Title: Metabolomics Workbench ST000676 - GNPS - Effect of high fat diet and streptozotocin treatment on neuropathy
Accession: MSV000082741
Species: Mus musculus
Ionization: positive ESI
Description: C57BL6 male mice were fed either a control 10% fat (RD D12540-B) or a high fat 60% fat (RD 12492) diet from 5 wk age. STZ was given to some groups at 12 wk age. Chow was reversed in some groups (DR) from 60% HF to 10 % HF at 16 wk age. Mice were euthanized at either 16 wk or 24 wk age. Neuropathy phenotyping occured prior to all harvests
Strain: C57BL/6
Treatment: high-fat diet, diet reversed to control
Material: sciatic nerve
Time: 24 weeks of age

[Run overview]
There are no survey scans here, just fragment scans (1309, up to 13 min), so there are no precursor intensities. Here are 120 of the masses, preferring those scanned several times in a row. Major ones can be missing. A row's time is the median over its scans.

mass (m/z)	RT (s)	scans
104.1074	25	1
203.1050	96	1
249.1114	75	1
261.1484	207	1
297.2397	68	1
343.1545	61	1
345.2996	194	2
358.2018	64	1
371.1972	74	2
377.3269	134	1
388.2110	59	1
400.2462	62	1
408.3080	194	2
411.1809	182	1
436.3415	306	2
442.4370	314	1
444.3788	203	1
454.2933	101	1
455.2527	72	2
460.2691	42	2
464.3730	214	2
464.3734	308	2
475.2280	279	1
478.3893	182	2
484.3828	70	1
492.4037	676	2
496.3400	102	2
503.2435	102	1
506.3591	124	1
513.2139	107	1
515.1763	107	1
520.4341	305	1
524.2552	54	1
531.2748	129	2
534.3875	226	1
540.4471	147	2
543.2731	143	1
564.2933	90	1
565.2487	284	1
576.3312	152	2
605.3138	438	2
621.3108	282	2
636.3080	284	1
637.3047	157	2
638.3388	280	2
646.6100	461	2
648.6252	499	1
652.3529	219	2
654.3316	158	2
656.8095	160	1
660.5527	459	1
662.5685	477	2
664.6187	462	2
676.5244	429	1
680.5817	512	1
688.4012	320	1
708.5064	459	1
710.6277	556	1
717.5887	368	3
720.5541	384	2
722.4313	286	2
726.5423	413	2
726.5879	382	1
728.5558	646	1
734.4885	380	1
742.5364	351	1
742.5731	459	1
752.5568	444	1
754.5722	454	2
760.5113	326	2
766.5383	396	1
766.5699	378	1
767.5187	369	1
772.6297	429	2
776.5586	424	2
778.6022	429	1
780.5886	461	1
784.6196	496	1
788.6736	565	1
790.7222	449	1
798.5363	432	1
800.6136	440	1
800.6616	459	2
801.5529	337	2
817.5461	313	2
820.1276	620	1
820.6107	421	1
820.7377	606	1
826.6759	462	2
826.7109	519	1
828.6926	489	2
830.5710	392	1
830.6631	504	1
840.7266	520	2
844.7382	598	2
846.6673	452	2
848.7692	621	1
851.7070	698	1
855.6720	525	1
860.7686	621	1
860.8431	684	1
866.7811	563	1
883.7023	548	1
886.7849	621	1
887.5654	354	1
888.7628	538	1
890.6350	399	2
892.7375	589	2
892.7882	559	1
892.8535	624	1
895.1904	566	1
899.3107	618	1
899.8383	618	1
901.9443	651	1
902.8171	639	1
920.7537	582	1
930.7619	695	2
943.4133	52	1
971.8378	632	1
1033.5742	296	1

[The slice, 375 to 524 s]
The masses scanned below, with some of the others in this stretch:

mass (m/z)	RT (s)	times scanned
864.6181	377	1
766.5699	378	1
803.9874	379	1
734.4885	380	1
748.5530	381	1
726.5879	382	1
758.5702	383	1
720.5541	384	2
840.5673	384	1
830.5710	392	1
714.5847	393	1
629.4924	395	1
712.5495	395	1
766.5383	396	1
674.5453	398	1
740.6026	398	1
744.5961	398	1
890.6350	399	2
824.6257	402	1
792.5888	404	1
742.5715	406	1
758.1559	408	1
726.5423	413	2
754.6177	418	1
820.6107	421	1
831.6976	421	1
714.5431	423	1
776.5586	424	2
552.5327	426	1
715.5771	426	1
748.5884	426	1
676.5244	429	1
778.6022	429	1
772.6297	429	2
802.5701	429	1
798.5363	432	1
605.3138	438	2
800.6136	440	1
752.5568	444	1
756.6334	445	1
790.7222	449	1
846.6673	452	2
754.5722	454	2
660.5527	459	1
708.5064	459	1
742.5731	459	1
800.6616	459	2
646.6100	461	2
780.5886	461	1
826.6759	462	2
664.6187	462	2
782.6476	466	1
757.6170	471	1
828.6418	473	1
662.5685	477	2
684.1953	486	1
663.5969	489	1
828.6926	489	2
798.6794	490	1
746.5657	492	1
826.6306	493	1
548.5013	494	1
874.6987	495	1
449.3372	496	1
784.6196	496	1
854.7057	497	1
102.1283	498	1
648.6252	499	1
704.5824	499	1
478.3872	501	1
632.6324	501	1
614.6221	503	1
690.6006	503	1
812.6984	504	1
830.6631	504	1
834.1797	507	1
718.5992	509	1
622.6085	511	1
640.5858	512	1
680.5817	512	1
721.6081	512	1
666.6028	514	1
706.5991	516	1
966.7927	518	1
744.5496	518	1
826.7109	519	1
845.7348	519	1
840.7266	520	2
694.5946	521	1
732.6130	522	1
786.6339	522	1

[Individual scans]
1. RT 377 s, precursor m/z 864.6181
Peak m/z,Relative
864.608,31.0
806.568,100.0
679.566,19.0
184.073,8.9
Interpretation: Best ion formula, uncertain: C46H88NO11S+. The selected precursor is its M+2 isotope peak.

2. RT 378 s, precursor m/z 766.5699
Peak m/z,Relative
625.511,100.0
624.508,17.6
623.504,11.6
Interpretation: Best ion formula, uncertain: C44H81NO7P+. Confidence 0.82. Class: Glycerophospholipids.
Peaks: 624.508 C37H71NO4P+ (C7H10O3 lost); 623.504 C41H67O4+

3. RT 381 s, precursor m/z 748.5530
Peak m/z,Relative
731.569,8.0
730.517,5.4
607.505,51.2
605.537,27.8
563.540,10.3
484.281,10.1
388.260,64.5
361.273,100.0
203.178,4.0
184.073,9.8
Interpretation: Formula candidates: C40H79NO9P+, score 0.11.

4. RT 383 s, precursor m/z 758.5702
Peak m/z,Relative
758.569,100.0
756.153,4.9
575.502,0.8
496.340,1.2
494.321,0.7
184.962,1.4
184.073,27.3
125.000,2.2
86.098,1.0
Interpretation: Lipid: PC 34:2 (C42H80NO8P, [M+H]+).
Peaks: 758.569 C42H81NO8P+ precursor; 496.340 C24H51NO7P+; 184.073 C5H15NO4P+; 125.000 C2H6O4P+

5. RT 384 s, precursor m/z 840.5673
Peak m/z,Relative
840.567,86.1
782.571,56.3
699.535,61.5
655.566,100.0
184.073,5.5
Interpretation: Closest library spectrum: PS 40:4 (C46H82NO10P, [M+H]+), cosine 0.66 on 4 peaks; too weak to name it.

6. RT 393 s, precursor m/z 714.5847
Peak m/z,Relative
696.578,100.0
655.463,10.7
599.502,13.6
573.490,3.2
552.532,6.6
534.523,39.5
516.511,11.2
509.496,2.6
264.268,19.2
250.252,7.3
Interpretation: C41H80NO8+; most likely C41H79NO8 as [M+H]+. No structure assigned. Confidence 0.98. Class: Sphingolipids.
Peaks: 696.578 C41H78NO7+ (H2O lost); 599.502 C39H67O4+; 552.532 C35H70NO3+ (C6H10O5 lost); 534.523 C35H68NO2+ (C6H12O6 lost); 516.511 C35H66NO+ (C6H14O7 lost); 264.268 C18H34N+; 250.252 C17H32N+

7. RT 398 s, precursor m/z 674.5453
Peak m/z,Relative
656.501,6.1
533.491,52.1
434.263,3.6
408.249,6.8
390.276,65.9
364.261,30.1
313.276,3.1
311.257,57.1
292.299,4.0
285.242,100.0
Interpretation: Formula candidates: C38H77NO6P+, score 0.64. If C38H77NO6P+: fragments: 533.491 C35H65O3+, 408.249 C19H39NO6P+, 390.276 C20H41NO4P+, 311.257 C19H35O3+, 292.299 C20H38N+, 285.242 C17H33O3+.

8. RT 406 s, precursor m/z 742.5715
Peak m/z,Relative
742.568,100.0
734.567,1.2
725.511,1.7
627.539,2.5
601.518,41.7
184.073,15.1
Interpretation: C42H81NO7P+; most likely C42H80NO7P as [M+H]+. No structure assigned. This scan alone may not settle the call. Confidence 0.73.
Peaks: 742.568 C42H81NO7P+ precursor; 601.518 C39H69O4+; 184.073 C5H15NO4P+

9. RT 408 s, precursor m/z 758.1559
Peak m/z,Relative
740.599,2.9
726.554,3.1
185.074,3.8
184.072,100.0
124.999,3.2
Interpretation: Unknown.

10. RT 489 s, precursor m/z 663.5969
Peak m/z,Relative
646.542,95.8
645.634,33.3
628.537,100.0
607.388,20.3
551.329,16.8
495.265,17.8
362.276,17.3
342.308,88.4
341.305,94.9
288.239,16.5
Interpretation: Best ion formula, uncertain: C41H79N2O4+. This ion alone may not settle the call.

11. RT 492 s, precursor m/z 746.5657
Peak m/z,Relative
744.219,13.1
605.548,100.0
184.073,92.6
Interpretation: Best ion formula, uncertain: C41H81NO8P+. Confidence 0.90. Class: Glycerophospholipids.
Peaks: 605.548 C39H73O4+ (C2H8NO4P lost); 184.073 C5H15NO4P+

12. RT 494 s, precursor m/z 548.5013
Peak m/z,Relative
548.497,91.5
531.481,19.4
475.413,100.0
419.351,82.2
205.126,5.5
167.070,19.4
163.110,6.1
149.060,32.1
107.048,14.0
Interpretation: Formula candidates: C35H66NO3+, score 0.71. Top candidate: [M+H]+ of C35H65NO3. If C35H66NO3+: assigned ions: 475.413 C31H55O3+, 419.351 C27H47O3+, 167.070 C9H11O3+, 149.060 C9H9O2+, 107.048 C7H7O+.

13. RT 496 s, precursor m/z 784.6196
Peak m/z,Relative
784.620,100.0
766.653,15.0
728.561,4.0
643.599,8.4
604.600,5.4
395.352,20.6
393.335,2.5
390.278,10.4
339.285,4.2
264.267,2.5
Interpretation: Ion formula C45H87NO7P+; adduct and structure open. Confidence 0.99. Class: Glycerophospholipids.
Peaks: 784.620 C45H87NO7P+ precursor; 728.561 C41H79NO7P+ (C4H8 lost); 643.599 C43H79O3+ (C2H8NO4P lost); 604.600 C40H78NO2+ (C5H9O5P lost); 395.352 C25H47O3+; 393.335 C25H45O3+; 264.267 C18H34N+

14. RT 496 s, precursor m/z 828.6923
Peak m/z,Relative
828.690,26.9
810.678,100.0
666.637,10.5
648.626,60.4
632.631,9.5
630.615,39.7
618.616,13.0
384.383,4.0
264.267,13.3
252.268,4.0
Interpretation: Ion formula C48H94NO9+; adduct and structure open. Confidence 1.00. Class: Sphingolipids.
Peaks: 828.690 C48H94NO9+ precursor; 810.678 C48H92NO8+ (H2O lost); 666.637 C42H84NO4+ (C6H10O5 lost); 648.626 C42H82NO3+ (C6H12O6 lost); 632.631 C42H82NO2+ (C6H12O7 lost); 630.615 C42H80NO2+ (C6H14O7 lost); 618.616 C41H80NO2+; 384.383 C24H50NO2+; 264.267 C18H34N+; 252.268 C17H34N+

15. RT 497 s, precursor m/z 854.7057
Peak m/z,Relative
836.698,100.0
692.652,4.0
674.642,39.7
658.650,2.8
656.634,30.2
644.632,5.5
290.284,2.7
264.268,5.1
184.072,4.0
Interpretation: A weak lead: HexCer 44:2;O3, C50H95NO9, [M+H]+. Confidence 0.51.
Peaks: 836.698 C50H94NO8+ (H2O lost); 674.642 C44H84NO3+ (C6H12O6 lost); 656.634 C44H82NO2+ (C6H14O7 lost); 644.632 C43H82NO2+; 264.268 C18H34N+

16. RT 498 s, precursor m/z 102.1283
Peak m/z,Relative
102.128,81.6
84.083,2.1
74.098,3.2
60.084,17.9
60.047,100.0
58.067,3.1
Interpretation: Best ion formula, uncertain: C6H16N+.

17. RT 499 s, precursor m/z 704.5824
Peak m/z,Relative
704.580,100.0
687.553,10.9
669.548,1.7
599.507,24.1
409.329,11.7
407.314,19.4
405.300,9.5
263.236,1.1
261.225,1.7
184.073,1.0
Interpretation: Ion formula C43H78NO6+; adduct and structure open. Confidence 0.99. Class: Glycerolipids.
Peaks: 704.580 C43H78NO6+ precursor; 687.553 C43H75O6+ (NH3 lost); 669.548 C43H73O5+ (H2O + NH3 lost); 409.329 C25H45O4+; 407.314 C25H43O4+; 405.300 C25H41O4+; 263.236 C18H31O+

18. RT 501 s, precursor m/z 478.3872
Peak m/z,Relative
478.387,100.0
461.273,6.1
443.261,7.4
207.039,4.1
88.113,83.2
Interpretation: Best ion formula, uncertain: C29H52NO4+. Confidence 0.58. Class: Steroids and steroid derivatives.
Peaks: 478.387 C29H52NO4+ precursor; 88.113 C5H14N+

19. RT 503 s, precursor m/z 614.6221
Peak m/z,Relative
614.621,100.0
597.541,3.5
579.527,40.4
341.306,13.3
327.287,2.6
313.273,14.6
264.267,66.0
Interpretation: A weak lead: Cer 42:1;O2, C42H83NO3, [M+H-2H2O]+.

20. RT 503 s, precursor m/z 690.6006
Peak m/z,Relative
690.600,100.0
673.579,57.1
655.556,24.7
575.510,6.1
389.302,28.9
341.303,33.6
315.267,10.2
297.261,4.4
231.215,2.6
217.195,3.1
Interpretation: C43H80NO5+; most likely C43H76O5 as [M+NH4]+. No structure assigned. Confidence 0.99. Class: Glycerolipids.
Peaks: 690.600 C43H80NO5+ precursor; 673.579 C43H77O5+ (NH3 lost); 389.302 C25H41O3+; 341.303 C21H41O3+; 315.267 C22H35O+; 217.195 C16H25+

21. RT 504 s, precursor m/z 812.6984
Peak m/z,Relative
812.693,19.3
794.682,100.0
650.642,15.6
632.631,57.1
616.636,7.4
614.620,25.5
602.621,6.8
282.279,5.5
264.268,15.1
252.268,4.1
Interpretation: Ion formula C48H94NO8+; adduct and structure open. Confidence 1.00. Class: Sphingolipids.
Peaks: 812.693 C48H94NO8+ precursor; 794.682 C48H92NO7+ (H2O lost); 650.642 C42H84NO3+ (C6H10O5 lost); 632.631 C42H82NO2+ (C6H12O6 lost); 616.636 C42H82NO+ (C6H12O7 lost); 614.620 C42H80NO+ (C6H14O7 lost); 602.621 C41H80NO+; 282.279 C18H36NO+; 264.268 C18H34N+; 252.268 C17H34N+

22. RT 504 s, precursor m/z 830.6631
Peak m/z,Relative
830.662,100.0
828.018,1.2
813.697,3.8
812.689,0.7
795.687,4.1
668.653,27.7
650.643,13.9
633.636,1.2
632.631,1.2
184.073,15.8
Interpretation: Level 3: PC 39:1 | C47H92NO8P | [M+H]+. Sum composition; the individual chains are not resolved.
Peaks: 830.662 C47H93NO8P+ precursor; 668.653 C42H86NO4+ (C5H7O4P lost); 650.643 C42H84NO3+ (C5H9O5P lost); 632.631 C42H82NO2+ (C5H11O6P lost); 184.073 C5H15NO4P+

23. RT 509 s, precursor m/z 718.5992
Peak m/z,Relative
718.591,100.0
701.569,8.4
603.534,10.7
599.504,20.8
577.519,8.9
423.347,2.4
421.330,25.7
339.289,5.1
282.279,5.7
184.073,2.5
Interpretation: Best ion formula, uncertain: C44H80NO6+. Confidence 0.84.
Peaks: 718.591 C44H80NO6+ precursor; 701.569 C44H77O6+ (NH3 lost); 603.534 C39H71O4+ (C5H9NO2 lost); 599.504 C39H67O4+ (C5H13NO2 lost); 577.519 C37H69O4+ (C7H11NO2 lost); 423.347 C26H47O4+; 421.330 C26H45O4+; 339.289 C21H39O3+; 282.279 C18H36NO+

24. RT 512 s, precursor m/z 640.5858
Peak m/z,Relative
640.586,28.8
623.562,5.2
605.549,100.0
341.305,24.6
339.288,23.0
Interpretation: C39H78NO5+; most likely C39H74O5 as [M+NH4]+. No structure assigned. Confidence 1.00. Class: Glycerolipids.
Peaks: 640.586 C39H78NO5+ precursor; 623.562 C39H75O5+ (NH3 lost); 605.549 C39H73O4+ (H2O + NH3 lost); 341.305 C21H41O3+; 339.288 C21H39O3+

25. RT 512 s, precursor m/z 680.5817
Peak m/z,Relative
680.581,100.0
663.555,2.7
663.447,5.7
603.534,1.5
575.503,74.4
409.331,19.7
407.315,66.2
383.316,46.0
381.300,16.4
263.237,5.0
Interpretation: C41H78NO6+; most likely C41H74O6 as [M+NH4]+. No structure assigned. Confidence 1.00. Class: Glycerolipids.
Peaks: 680.581 C41H78NO6+ precursor; 575.503 C37H67O4+ (C4H11NO2 lost); 409.331 C25H45O4+; 407.315 C25H43O4+; 383.316 C23H43O4+; 381.300 C23H41O4+; 263.237 C18H31O+

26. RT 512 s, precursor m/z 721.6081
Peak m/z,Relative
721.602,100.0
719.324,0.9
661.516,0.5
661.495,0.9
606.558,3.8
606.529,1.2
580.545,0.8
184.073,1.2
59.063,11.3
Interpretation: Ion formula C43H81N2O6+; adduct and structure open. This ion alone may not settle the call.

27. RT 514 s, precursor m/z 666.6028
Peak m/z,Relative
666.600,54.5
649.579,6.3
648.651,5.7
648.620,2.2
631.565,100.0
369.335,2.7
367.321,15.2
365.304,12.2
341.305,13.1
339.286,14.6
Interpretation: C41H80NO5+; most likely C41H76O5 as [M+NH4]+. No structure assigned. Confidence 0.99. Class: Glycerolipids.
Peaks: 666.600 C41H80NO5+ precursor; 649.579 C41H77O5+ (NH3 lost); 631.565 C41H75O4+ (H2O + NH3 lost); 367.321 C23H43O3+; 365.304 C23H41O3+; 341.305 C21H41O3+

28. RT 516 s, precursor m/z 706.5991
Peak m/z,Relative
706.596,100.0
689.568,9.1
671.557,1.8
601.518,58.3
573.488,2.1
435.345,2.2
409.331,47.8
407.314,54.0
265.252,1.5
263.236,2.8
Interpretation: triacylglycerol; TG 40:3; C43H76O6; [M+NH4]+. Sum composition; the individual chains are not resolved.
Peaks: 706.596 C43H80NO6+ precursor; 689.568 C43H77O6+ (NH3 lost); 601.518 C39H69O4+ (C4H11NO2 lost); 409.331 C25H45O4+; 407.314 C25H43O4+; 263.236 C18H31O+

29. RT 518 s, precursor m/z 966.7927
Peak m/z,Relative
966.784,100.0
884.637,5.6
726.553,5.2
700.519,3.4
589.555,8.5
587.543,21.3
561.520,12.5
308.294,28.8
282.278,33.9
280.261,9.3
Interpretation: C57H109NO8P+; most likely C57H108NO8P as [M+H]+. No structure assigned. This scan alone may not settle the call. Confidence 0.71.
Peaks: 966.784 C57H109NO8P+ precursor; 726.553 C42H79O7P+•; 589.555 C39H73O3+; 561.520 C37H69O3+; 308.294 C20H38NO+; 282.278 C18H36NO+; 280.261 C18H34NO+

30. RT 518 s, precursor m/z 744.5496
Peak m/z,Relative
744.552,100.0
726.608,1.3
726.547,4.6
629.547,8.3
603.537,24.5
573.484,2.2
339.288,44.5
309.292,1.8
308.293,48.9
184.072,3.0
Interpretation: Ion formula C41H79NO8P+; adduct and structure open. Confidence 0.96. Class: Glycerophospholipids.
Peaks: 744.552 C41H79NO8P+ precursor; 603.537 C39H71O4+ (C2H8NO4P lost); 573.484 C37H65O4+; 339.288 C21H39O3+; 308.293 C20H38NO+; 184.072 C5H15NO4P+

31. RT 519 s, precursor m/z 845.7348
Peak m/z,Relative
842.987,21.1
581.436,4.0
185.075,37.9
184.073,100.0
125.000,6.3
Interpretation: Best ion formula, uncertain: C49H100N2O6P+. The selected precursor is its M+2 isotope peak. Confidence 0.56.

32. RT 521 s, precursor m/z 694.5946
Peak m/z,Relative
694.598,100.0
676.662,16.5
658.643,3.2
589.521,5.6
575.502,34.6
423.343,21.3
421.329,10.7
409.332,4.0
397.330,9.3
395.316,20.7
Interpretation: Lipid: TG 39:2 (C42H76O6, [M+NH4]+). Only the total of carbons and double bonds is known.
Peaks: 694.598 C42H80NO6+ precursor; 575.502 C37H67O4+ (C5H13NO2 lost); 423.343 C26H47O4+; 421.329 C26H45O4+; 409.332 C25H45O4+; 397.330 C24H45O4+; 395.316 C24H43O4+

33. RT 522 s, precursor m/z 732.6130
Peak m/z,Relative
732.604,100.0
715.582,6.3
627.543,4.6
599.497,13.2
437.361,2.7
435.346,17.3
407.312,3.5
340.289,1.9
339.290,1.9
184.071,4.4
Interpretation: The ion is best explained as C45H82NO6+.
Peaks: 732.604 C45H82NO6+ precursor; 715.582 C45H79O6+ (NH3 lost); 437.361 C27H49O4+; 435.346 C27H47O4+; 407.312 C25H43O4+; 339.290 C21H39O3+

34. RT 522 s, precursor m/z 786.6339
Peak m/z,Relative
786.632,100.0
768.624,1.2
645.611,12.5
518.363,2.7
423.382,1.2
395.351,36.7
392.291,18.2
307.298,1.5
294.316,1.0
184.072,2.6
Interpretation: Ion formula C45H89NO7P+; adduct and structure open. Confidence 1.00. Class: Glycerophospholipids.
Peaks: 786.632 C45H89NO7P+ precursor; 395.351 C25H47O3+; 307.298 C21H39O+; 184.072 C5H15NO4P+

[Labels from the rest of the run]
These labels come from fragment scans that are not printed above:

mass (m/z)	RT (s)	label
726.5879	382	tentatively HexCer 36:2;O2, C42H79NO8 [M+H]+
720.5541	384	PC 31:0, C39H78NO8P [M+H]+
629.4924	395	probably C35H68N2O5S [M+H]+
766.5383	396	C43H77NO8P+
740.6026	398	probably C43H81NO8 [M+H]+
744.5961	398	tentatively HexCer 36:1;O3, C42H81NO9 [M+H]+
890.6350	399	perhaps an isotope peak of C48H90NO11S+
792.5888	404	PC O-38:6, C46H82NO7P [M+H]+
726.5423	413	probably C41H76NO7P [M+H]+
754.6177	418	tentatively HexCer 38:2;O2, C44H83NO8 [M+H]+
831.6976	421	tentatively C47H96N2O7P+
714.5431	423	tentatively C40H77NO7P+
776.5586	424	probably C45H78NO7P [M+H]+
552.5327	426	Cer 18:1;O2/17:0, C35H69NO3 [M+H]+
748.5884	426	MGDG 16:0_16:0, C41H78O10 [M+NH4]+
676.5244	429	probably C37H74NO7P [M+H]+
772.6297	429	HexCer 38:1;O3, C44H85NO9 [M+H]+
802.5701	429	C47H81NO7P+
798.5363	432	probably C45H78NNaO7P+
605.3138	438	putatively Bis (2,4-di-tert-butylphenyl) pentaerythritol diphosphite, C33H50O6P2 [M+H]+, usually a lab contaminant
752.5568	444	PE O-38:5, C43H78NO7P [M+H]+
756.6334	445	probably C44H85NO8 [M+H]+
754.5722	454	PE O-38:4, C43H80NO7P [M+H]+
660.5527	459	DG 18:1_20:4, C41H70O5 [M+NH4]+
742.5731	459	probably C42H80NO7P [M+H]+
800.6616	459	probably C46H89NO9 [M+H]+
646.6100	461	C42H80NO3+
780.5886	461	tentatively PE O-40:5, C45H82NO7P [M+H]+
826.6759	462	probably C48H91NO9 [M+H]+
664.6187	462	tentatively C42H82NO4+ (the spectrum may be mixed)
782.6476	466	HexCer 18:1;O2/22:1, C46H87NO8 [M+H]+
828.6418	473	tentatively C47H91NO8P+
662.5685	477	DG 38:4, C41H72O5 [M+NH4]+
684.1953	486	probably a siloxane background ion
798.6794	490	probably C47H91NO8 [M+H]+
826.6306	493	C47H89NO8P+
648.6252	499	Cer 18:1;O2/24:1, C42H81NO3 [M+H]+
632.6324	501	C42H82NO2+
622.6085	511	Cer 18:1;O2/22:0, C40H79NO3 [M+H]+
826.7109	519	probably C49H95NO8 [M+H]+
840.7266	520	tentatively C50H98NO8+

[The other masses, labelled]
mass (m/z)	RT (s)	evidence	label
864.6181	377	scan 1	perhaps an isotope peak of C46H88NO11S+
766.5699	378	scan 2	tentatively C44H81NO7P+
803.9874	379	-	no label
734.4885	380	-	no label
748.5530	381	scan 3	no label
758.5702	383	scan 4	PC 34:2, C42H80NO8P [M+H]+
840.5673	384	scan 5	no label
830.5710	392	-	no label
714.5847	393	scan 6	probably C41H79NO8 [M+H]+
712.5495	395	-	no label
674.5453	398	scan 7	no label
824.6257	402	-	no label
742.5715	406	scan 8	probably C42H80NO7P [M+H]+
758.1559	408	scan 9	no label
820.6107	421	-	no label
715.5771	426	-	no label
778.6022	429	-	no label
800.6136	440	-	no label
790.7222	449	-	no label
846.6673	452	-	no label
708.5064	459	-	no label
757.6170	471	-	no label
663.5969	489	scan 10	tentatively C41H79N2O4+
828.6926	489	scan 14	C48H94NO9+
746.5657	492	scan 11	tentatively C41H81NO8P+
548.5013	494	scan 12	no label
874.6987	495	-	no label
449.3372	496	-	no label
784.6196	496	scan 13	C45H87NO7P+
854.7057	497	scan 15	tentatively HexCer 44:2;O3, C50H95NO9 [M+H]+
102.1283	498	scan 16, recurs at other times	tentatively C6H16N+ (perhaps background, or a peak's tail)
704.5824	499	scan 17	C43H78NO6+
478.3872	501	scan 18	tentatively C29H52NO4+
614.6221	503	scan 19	tentatively Cer 42:1;O2, C42H83NO3 [M+H-2H2O]+
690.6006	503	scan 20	probably C43H76O5 [M+NH4]+
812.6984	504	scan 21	C48H94NO8+
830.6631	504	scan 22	PC 39:1, C47H92NO8P [M+H]+
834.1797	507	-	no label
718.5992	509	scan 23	tentatively C44H80NO6+
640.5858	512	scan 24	probably C39H74O5 [M+NH4]+
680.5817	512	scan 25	probably C41H74O6 [M+NH4]+
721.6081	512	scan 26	probably C43H81N2O6+
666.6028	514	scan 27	probably C41H76O5 [M+NH4]+
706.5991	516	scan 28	TG 40:3, C43H76O6 [M+NH4]+
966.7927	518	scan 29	probably C57H108NO8P [M+H]+
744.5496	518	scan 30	C41H79NO8P+
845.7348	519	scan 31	perhaps an isotope peak of C49H100N2O6P+
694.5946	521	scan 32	TG 39:2, C42H76O6 [M+NH4]+
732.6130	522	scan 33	C45H82NO6+
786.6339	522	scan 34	C45H89NO7P+